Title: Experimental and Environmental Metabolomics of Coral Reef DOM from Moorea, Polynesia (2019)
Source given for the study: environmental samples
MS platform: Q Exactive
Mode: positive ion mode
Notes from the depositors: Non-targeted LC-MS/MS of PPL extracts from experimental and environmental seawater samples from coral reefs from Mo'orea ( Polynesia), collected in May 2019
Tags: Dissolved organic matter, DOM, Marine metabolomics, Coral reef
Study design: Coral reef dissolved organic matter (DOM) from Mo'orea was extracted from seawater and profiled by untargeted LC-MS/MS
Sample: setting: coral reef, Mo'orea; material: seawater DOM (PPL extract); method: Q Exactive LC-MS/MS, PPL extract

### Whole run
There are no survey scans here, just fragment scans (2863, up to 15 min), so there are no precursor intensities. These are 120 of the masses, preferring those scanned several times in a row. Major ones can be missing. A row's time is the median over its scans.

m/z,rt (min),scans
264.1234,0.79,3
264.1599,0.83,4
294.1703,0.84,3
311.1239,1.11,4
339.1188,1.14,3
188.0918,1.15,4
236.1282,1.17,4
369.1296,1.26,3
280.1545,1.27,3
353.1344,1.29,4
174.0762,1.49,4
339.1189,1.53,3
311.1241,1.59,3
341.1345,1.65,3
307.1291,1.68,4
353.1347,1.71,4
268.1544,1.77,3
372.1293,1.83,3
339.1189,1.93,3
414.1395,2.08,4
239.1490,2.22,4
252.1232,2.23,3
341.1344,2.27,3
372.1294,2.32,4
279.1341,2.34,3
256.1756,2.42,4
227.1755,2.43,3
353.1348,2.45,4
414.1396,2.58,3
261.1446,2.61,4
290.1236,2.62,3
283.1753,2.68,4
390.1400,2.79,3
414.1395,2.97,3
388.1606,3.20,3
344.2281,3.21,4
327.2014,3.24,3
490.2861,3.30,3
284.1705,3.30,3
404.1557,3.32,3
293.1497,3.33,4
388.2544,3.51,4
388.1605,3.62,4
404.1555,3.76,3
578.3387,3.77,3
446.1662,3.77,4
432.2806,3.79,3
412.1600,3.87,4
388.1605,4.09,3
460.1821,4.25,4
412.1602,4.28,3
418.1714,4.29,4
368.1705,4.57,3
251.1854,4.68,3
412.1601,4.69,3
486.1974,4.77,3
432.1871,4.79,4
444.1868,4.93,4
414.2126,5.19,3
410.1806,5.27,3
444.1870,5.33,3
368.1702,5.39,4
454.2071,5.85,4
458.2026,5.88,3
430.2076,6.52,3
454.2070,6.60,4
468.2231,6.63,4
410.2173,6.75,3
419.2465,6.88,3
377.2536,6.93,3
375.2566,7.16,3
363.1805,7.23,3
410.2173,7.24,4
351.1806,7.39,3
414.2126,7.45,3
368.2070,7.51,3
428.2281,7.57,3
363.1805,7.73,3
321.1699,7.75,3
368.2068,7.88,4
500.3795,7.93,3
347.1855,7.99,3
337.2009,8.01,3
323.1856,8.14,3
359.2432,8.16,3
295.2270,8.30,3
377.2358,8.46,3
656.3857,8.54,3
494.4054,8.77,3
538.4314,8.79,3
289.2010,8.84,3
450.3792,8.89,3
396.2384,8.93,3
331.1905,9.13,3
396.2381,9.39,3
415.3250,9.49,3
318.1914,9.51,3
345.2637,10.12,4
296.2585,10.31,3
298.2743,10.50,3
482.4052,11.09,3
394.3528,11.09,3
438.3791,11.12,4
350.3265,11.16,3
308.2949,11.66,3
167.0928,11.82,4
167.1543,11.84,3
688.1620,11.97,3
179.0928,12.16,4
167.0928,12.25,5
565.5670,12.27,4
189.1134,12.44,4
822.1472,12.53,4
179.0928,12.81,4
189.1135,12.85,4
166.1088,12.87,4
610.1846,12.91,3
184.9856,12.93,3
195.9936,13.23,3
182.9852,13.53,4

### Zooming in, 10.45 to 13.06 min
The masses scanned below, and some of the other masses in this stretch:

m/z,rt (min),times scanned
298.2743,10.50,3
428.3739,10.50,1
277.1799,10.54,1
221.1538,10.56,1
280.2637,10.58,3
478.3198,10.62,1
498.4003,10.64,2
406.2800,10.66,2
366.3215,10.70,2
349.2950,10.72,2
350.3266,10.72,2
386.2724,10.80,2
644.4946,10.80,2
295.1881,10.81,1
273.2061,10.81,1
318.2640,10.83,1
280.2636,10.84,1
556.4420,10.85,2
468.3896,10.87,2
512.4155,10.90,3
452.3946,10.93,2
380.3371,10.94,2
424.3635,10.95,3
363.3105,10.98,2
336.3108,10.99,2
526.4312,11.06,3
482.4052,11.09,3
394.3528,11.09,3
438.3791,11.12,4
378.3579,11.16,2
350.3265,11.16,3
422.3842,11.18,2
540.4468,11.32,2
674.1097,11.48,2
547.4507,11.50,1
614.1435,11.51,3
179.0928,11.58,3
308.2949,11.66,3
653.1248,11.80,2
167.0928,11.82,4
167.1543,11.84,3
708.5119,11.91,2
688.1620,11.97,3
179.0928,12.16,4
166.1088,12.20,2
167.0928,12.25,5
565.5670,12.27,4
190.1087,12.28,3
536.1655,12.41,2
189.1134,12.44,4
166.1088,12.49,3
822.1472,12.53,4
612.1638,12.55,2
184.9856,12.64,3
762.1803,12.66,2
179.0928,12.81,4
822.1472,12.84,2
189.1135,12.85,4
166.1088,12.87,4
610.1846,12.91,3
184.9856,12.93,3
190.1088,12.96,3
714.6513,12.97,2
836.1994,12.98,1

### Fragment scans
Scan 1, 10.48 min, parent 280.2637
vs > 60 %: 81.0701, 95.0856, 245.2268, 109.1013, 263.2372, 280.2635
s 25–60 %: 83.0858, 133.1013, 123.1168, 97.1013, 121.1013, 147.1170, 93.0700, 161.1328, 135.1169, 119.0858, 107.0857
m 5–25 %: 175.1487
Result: Likely the lipid FA 18:2 amide (C18H33NO, [M+H]+). Confidence 0.79.
Assigned peaks:
280.2635 C18H34NO+ precursor
263.2372 C18H31O+ (loss of NH3)
245.2268 C18H29+ (loss of H2O + NH3)
147.1170 C11H15+
135.1169 C10H15+
133.1013 C10H13+
123.1168 C9H15+
121.1013 C9H13+
119.0858 C9H11+
109.1013 C8H13+
107.0857 C8H11+
97.1013 C7H13+
95.0856 C7H11+
93.0700 C7H9+
83.0858 C6H11+
81.0701 C6H9+

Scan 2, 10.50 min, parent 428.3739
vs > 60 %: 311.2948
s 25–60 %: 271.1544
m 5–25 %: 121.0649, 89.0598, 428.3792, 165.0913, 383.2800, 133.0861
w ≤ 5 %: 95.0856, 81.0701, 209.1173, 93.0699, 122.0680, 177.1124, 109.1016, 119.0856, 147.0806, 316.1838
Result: Tentative composition C25H50NO4+. Confidence 0.60.
Assigned peaks:
311.2948 C20H39O2+
209.1173 C12H17O3+
165.0913 C10H13O2+
121.0649 C8H9O+
95.0856 C7H11+
93.0699 C7H9+
81.0701 C6H9+

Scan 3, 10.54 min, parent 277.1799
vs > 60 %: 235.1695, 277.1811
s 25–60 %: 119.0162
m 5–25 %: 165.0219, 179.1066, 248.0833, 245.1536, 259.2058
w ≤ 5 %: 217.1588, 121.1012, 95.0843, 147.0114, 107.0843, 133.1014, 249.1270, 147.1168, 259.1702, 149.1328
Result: Ion formula C17H25O3+; adduct and structure open. Confidence 0.98. Likely class: Prenol lipids.
Assigned peaks:
277.1811 C17H25O3+ precursor
245.1536 C16H21O2+ (loss of CH4O)
235.1695 C15H23O2+ (loss of C2H2O)
217.1588 C15H21O+ (loss of C2H4O2)
179.1066 C11H15O2+ (loss of C6H10O)
121.1012 C9H13+
Possible structures for C17H24O3 [M+H]+ (probability):
C=C(C)C1CCC(C)(OC(C)=O)C2CC(=O)C(C)=C2C1, p=0.10
C=C1C(=O)CC2C3C1C2(COC(C)=O)CCCC3(C)C, p=0.05
C=C(C)C1CCC2(C)CC(=O)C(OC(C)=O)C(C)=C2C1, p=0.03
other, p=0.82

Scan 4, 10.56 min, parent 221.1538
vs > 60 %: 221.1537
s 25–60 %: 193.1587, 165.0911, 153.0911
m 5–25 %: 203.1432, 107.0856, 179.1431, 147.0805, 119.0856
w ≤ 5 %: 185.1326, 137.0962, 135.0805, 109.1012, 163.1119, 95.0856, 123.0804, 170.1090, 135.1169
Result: Ion formula C14H21O2+; adduct and structure open. Confidence 1.00.
Assigned peaks:
221.1537 C14H21O2+ precursor
203.1432 C14H19O+ (loss of H2O)
193.1587 C13H21O+ (loss of CO)
185.1326 C14H17+ (loss of 2 H2O)
179.1431 C12H19O+ (loss of C2H2O)
165.0911 C10H13O2+ (loss of C4H8)
163.1119 C11H15O+ (loss of C3H6O)
153.0911 C9H13O2+ (loss of C5H8)
147.0805 C10H11O+ (loss of C4H10O)
137.0962 C9H13O+ (loss of C5H8O)
135.1169 C10H15+ (loss of C4H6O2)
135.0805 C9H11O+ (loss of C5H10O)
123.0804 C8H11O+ (loss of C6H10O)
119.0856 C9H11+
109.1012 C8H13+
107.0856 C8H11+
95.0856 C7H11+

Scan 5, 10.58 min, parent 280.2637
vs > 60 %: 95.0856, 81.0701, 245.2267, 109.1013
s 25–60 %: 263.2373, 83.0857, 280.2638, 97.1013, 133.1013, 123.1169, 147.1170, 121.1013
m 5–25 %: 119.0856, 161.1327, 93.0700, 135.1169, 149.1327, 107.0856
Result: Ion formula C18H34NO+; adduct and structure open. Confidence 0.99. Likely class: Fatty Acyls.
Assigned peaks:
280.2638 C18H34NO+ precursor
263.2373 C18H31O+ (loss of NH3)
245.2267 C18H29+ (loss of H2O + NH3)
149.1327 C11H17+
147.1170 C11H15+
135.1169 C10H15+
133.1013 C10H13+
123.1169 C9H15+
121.1013 C9H13+
119.0856 C9H11+
109.1013 C8H13+
107.0856 C8H11+
97.1013 C7H13+
95.0856 C7H11+
93.0700 C7H9+
83.0857 C6H11+
81.0701 C6H9+

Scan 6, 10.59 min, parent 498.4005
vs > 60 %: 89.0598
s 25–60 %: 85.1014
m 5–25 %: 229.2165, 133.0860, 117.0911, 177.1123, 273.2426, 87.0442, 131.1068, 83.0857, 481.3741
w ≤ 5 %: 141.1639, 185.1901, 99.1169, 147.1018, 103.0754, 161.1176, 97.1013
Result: [M+NH4]+ of C25H52O8; a weak lead is CCCCCCCCCCCOCCOCCOCCOCCOCCOCCOCCO or something close to it. Confidence 0.51. Likely class: Organooxygen compounds.
Assigned peaks:
481.3741 C25H53O8+ (loss of NH3)
273.2426 C16H33O3+
229.2165 C14H29O2+
185.1901 C12H25O+
177.1123 C8H17O4+
141.1639 C10H21+
133.0860 C6H13O3+
131.1068 C7H15O2+
117.0911 C6H13O2+
89.0598 C4H9O2+
87.0442 C4H7O2+
85.1014 C6H13+
83.0857 C6H11+

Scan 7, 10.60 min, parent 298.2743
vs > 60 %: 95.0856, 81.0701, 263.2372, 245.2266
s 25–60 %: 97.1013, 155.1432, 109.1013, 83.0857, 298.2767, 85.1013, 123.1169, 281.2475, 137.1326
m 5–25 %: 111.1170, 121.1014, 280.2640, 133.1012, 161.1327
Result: Ion formula C18H36NO2+; adduct and structure open. Confidence 1.00. Likely class: Fatty Acyls.
Assigned peaks:
298.2767 C18H36NO2+ precursor
281.2475 C18H33O2+ (loss of NH3)
280.2640 C18H34NO+ (loss of H2O)
263.2372 C18H31O+ (loss of H2O + NH3)
245.2266 C18H29+ (loss of 2 H2O + NH3)
161.1327 C12H17+
155.1432 C10H19O+
137.1326 C10H17+
133.1012 C10H13+
123.1169 C9H15+
121.1014 C9H13+
111.1170 C8H15+
109.1013 C8H13+
97.1013 C7H13+
95.0856 C7H11+
85.1013 C6H13+
83.0857 C6H11+
81.0701 C6H9+

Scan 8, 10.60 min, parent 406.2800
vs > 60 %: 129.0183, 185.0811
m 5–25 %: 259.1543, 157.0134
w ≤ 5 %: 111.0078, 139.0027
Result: C20H40NO7+; most likely C20H36O7 as [M+NH4]+. No structure assigned. Confidence 0.99. Likely class: Carboxylic acids and derivatives.
Assigned peaks:
259.1543 C13H23O5+
185.0811 C9H13O4+
157.0134 C6H5O5+
129.0183 C5H5O4+
111.0078 C5H3O3+
Possible structures for C20H36O7 [M+NH4]+ (probability):
CCCCCCOC(=O)C(O)(CC(=O)OCCCC)CC(=O)OCCCC, p=0.28
CCCCCCOC(=O)CC(O)(CC(=O)OCCCC)C(=O)OCCCC (in silico), p=0.15
tributyl 2-ethoxypropane-1,2,3-tricarboxylate, CCCCOC(=O)CC(CC(=O)OCCCC)(OCC)C(=O)OCCCC, p=0.04
other, p=0.53

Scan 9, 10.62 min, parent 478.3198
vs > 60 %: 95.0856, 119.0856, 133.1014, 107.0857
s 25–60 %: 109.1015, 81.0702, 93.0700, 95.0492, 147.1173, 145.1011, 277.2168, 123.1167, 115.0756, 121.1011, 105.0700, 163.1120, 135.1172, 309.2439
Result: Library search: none. Ranked ion formulas (unconfirmed): C24H48NO6S+, score 0.60. Assuming C24H48NO6S+: fragment formulas: 163.1120 C11H15O+, 147.1173 C11H15+, 145.1011 C11H13+, 135.1172 C10H15+, 133.1014 C10H13+, 123.1167 C9H15+, 121.1011 C9H13+, 119.0856 C9H11+, 115.0756 C6H11O2+, 109.1015 C8H13+, 107.0857 C8H11+, 105.0700 C8H9+, 95.0856 C7H11+, 95.0492 C6H7O+, 93.0700 C7H9+, 81.0702 C6H9+.

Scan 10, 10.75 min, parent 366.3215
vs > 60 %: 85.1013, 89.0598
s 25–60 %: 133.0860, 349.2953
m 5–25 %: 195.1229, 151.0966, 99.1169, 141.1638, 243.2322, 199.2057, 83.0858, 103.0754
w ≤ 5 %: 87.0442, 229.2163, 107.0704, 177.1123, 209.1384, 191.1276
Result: C19H44NO5+; most likely C19H40O5 as [M+NH4]+. No structure assigned. Confidence 0.99. Likely class: Organooxygen compounds.
Assigned peaks:
349.2953 C19H41O5+ (loss of NH3)
199.2057 C13H27O+
195.1229 C8H19O5+
151.0966 C6H15O4+
141.1638 C10H21+
103.0754 C5H11O2+
99.1169 C7H15+
87.0442 C4H7O2+
85.1013 C6H13+
83.0858 C6H11+

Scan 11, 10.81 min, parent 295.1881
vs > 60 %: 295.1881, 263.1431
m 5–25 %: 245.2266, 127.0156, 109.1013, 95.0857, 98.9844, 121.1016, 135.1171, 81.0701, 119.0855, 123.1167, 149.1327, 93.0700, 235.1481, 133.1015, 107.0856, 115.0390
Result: Ion formula C15H28NaO4+; adduct and structure open. This ion alone may not settle the call.

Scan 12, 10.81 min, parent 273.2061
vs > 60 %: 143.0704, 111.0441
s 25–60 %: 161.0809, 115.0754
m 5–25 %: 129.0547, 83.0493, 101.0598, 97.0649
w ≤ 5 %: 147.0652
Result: C15H29O4+; most likely C15H28O4 as [M+H]+. No structure assigned. Confidence 0.99. Likely class: Fatty Acyls.
Assigned peaks:
161.0809 C7H13O4+
143.0704 C7H11O3+
129.0547 C6H9O3+
115.0754 C6H11O2+
111.0441 C6H7O2+
101.0598 C5H9O2+
97.0649 C6H9O+
83.0493 C5H7O+

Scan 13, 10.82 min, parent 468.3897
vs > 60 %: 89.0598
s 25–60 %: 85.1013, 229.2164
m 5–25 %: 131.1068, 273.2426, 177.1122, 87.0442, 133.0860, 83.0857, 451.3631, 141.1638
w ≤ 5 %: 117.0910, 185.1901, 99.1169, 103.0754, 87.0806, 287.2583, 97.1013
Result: C24H54NO7+; most likely C24H50O7 as [M+NH4]+. No structure assigned. Confidence 0.99. Likely class: Organooxygen compounds.
Assigned peaks:
451.3631 C24H51O7+ (loss of NH3)
229.2164 C14H29O2+
185.1901 C12H25O+
141.1638 C10H21+
131.1068 C7H15O2+
117.0910 C6H13O2+
99.1169 C7H15+
87.0442 C4H7O2+
85.1013 C6H13+
83.0857 C6H11+

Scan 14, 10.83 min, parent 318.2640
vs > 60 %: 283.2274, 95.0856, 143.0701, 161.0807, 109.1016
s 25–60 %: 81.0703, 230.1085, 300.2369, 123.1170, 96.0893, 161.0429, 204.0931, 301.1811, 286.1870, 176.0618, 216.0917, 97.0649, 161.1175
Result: Tentative composition C17H36NO4+. Confidence 0.63.
Assigned peaks:
283.2274 C17H31O3+ (loss of H2O + NH3)
161.1175 C8H17O3+
161.0807 C7H13O4+
143.0701 C7H11O3+
123.1170 C9H15+
109.1016 C8H13+
97.0649 C6H9O+
95.0856 C7H11+
81.0703 C6H9+

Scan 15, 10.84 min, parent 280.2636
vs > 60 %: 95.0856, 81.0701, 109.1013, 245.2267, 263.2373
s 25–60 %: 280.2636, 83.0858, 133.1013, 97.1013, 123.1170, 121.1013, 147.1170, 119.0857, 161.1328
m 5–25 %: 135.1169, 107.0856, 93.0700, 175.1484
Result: Ion formula C18H34NO+; adduct and structure open. Confidence 0.99. Likely class: Fatty Acyls.
Assigned peaks:
280.2636 C18H34NO+ precursor
263.2373 C18H31O+ (loss of NH3)
245.2267 C18H29+ (loss of H2O + NH3)
147.1170 C11H15+
135.1169 C10H15+
133.1013 C10H13+
123.1170 C9H15+
121.1013 C9H13+
119.0857 C9H11+
109.1013 C8H13+
107.0856 C8H11+
97.1013 C7H13+
95.0856 C7H11+
93.0700 C7H9+
83.0858 C6H11+
81.0701 C6H9+

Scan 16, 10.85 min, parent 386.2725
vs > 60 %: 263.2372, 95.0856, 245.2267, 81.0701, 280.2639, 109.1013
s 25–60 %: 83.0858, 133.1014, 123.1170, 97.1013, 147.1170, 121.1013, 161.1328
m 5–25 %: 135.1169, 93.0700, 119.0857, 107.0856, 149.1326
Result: Level 4: C21H39NO3S | [M+H]+.
Assigned peaks:
280.2639 C18H34NO+
263.2372 C18H31O+
245.2267 C18H29+
161.1328 C12H17+
149.1326 C11H17+
147.1170 C11H15+
135.1169 C10H15+
133.1014 C10H13+
123.1170 C9H15+
121.1013 C9H13+
119.0857 C9H11+
109.1013 C8H13+
107.0856 C8H11+
97.1013 C7H13+
95.0856 C7H11+
93.0700 C7H9+
83.0858 C6H11+
81.0701 C6H9+

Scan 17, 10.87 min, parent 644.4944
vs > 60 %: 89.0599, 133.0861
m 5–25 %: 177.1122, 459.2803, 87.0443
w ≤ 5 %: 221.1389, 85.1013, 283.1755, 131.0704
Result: Level 3: related to the [M+NH4]+ ion of Polidocanol, CCCCCCCCCCCCOCCOCCOCCOCCOCCOCCOCCOCCOCCO, with +C2H4O (+44.0262 Da). 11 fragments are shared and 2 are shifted. That gives C32H66O11 ([M+NH4]+). The link is tentative.
Assigned peaks:
459.2803 C20H43O11+
283.1755 C12H27O7+
221.1389 C10H21O5+
177.1122 C8H17O4+
133.0861 C6H13O3+
131.0704 C6H11O3+
89.0599 C4H9O2+
87.0443 C4H7O2+
85.1013 C6H13+

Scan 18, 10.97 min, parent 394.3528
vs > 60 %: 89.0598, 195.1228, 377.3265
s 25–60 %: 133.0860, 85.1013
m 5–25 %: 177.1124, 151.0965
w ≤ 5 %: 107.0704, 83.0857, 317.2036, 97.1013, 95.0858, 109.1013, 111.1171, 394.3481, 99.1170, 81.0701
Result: C21H48NO5+; most likely C21H44O5 as [M+NH4]+. No structure assigned. Confidence 0.93. Likely class: Organooxygen compounds.
Assigned peaks:
377.3265 C21H45O5+ (loss of NH3)
195.1228 C8H19O5+
151.0965 C6H15O4+
107.0704 C4H11O3+
85.1013 C6H13+
83.0857 C6H11+
Possible structures for C21H44O5 [M+NH4]+ (probability):
2-[2-[2-(2-tridecoxyethoxy)ethoxy]ethoxy]ethanol, CCCCCCCCCCCCCOCCOCCOCCOCCO, p=0.13
2-[2-[2-(2-tridecan-7-yloxyethoxy)ethoxy]ethoxy]ethanol, CCCCCCC(CCCCCC)OCCOCCOCCOCCO, p=0.06
CCCCCCCCCCCC(C)OCCOCCOCCOCCO (in silico), p=0.04
other, p=0.77

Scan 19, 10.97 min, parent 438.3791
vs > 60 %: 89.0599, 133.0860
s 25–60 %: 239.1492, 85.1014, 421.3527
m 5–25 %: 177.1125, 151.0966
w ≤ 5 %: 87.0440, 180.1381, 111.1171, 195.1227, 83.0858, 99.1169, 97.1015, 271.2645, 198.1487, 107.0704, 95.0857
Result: C23H52NO6+; most likely C23H48O6 as [M+NH4]+. No structure assigned. Confidence 0.98. Likely class: Organooxygen compounds.
Assigned peaks:
421.3527 C23H49O6+ (loss of NH3)
239.1492 C10H23O6+
151.0966 C6H15O4+
87.0440 C4H7O2+
85.1014 C6H13+

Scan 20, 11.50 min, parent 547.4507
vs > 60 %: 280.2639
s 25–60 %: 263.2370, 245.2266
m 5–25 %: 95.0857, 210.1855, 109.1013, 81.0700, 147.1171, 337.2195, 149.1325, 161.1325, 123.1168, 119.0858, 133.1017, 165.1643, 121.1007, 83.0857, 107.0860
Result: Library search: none. Formula: undetermined. Low-mass fragments fit 165.1643 C12H21+, 161.1325 C12H17+, 149.1325 C11H17+, 147.1171 C11H15+, 133.1017 C10H13+, 123.1168 C9H15+, 119.0858 C9H11+, 109.1013 C8H13+, 107.0860 C8H11+, 95.0857 C7H11+, 83.0857 C6H11+, 81.0700 C6H9+.

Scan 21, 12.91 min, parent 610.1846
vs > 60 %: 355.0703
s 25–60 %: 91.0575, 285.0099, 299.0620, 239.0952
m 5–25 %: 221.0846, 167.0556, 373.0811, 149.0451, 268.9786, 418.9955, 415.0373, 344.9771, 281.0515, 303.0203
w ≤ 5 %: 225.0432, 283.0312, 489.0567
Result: Reads as siloxane background ion. Confidence 0.95.

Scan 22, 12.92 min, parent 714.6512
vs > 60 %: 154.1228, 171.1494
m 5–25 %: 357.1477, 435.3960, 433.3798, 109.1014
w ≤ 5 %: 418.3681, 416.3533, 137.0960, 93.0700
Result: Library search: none. Ranked ion formulas (unconfirmed): C45H84N3O3+, score 0.26. Low-mass fragments fit 171.1494 C9H19N2O+, 154.1228 C9H16NO+, 109.1014 C8H13+.

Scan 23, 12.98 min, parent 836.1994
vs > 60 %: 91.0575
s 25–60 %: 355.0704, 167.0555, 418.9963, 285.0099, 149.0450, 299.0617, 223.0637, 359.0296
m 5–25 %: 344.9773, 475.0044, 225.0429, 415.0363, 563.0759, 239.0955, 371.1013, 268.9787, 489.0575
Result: Reads as siloxane background ion. Confidence 0.95.

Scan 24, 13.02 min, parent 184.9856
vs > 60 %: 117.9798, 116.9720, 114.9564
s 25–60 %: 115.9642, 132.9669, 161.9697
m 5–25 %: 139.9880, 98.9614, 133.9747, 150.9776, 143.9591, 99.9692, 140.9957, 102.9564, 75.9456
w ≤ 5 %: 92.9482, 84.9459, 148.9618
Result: Reads as inorganic or metal-containing ion. Confidence 0.80.

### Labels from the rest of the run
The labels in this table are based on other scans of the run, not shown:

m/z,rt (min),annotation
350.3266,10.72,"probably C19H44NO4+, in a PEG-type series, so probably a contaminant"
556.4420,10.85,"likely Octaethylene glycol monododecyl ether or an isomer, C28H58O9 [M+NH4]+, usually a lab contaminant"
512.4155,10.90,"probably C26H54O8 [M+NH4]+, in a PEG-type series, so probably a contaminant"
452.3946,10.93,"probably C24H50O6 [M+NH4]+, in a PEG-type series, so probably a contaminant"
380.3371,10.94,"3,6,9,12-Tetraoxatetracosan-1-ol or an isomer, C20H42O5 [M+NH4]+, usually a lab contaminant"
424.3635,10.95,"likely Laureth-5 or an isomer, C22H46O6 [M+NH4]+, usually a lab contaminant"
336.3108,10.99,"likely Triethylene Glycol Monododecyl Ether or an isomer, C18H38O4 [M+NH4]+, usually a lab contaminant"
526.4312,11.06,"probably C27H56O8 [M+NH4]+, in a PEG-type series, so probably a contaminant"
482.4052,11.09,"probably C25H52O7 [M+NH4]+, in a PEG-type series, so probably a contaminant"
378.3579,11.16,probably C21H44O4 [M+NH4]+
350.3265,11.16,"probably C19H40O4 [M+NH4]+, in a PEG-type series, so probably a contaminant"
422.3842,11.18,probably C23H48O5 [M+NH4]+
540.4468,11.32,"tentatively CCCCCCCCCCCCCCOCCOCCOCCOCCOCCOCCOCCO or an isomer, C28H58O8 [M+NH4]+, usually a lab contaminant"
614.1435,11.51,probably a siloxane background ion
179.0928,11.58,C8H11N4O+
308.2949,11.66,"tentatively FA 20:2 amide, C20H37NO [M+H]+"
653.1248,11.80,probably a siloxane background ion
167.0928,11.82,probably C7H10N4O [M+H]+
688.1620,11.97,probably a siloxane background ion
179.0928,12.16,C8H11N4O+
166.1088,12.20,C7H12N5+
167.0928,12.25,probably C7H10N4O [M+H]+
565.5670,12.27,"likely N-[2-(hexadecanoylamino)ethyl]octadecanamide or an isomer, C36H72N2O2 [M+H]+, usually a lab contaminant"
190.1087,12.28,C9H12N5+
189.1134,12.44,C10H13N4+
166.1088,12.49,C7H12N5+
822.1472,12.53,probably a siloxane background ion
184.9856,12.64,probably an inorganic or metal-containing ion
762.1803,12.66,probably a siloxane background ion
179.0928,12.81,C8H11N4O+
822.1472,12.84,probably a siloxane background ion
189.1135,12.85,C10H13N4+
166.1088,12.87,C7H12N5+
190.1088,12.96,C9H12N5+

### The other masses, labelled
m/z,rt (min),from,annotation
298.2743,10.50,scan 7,C18H36NO2+
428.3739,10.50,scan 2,tentatively C25H50NO4+
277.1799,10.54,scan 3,C17H25O3+
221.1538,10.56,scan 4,C14H21O2+
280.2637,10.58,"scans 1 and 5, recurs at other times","likely FA 18:2 amide, C18H33NO [M+H]+ (perhaps background, or a peak's tail)"
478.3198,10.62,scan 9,unknown
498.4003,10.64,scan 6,"tentatively CCCCCCCCCCCOCCOCCOCCOCCOCCOCCOCCO or an isomer, C25H52O8 [M+NH4]+, usually a lab contaminant"
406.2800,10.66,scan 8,probably C20H36O7 [M+NH4]+
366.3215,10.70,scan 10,"probably C19H40O5 [M+NH4]+, in a PEG-type series, so probably a contaminant"
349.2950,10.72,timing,"probably [M+H]+ of the molecule that gives 366.3215 (C19H40O5), in a PEG-type series, so probably a contaminant"
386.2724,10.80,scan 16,probably C21H39NO3S [M+H]+
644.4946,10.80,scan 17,"probably C32H66O11 [M+NH4]+, in a PEG-type series, so probably a contaminant"
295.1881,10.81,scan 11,probably C15H28NaO4+
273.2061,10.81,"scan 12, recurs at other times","probably C15H28O4 [M+H]+ (perhaps background, or a peak's tail)"
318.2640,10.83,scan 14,tentatively C17H36NO4+
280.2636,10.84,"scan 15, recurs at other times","C18H34NO+ (perhaps background, or a peak's tail)"
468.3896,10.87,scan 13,"probably C24H50O7 [M+NH4]+, in a PEG-type series, so probably a contaminant"
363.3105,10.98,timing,"probably [M+H]+ of the molecule that gives 380.3371 (3,6,9,12-Tetraoxatetracosan-1-ol or an isomer), usually a lab contaminant"
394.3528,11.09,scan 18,"probably C21H44O5 [M+NH4]+, in a PEG-type series, so probably a contaminant"
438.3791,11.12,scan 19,"probably C23H48O6 [M+NH4]+, in a PEG-type series, so probably a contaminant"
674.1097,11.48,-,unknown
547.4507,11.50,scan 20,unknown
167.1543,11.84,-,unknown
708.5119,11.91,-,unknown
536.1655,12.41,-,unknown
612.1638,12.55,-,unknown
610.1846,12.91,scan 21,probably a siloxane background ion
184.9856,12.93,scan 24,probably an inorganic or metal-containing ion
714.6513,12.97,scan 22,unknown
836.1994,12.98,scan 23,probably a siloxane background ion

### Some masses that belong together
- At 10.70 min, 2 masses probably come from one molecule, C19H40O5, in a PEG-type series, so probably a contaminant: 366.3215 [M+NH4]+ and 349.2950 [M+H]+.
- At 10.94 min, 2 masses probably come from one molecule, 3,6,9,12-Tetraoxatetracosan-1-ol or an isomer (C20H42O5), usually a lab contaminant: 380.3371 [M+NH4]+ and 363.3105 [M+H]+.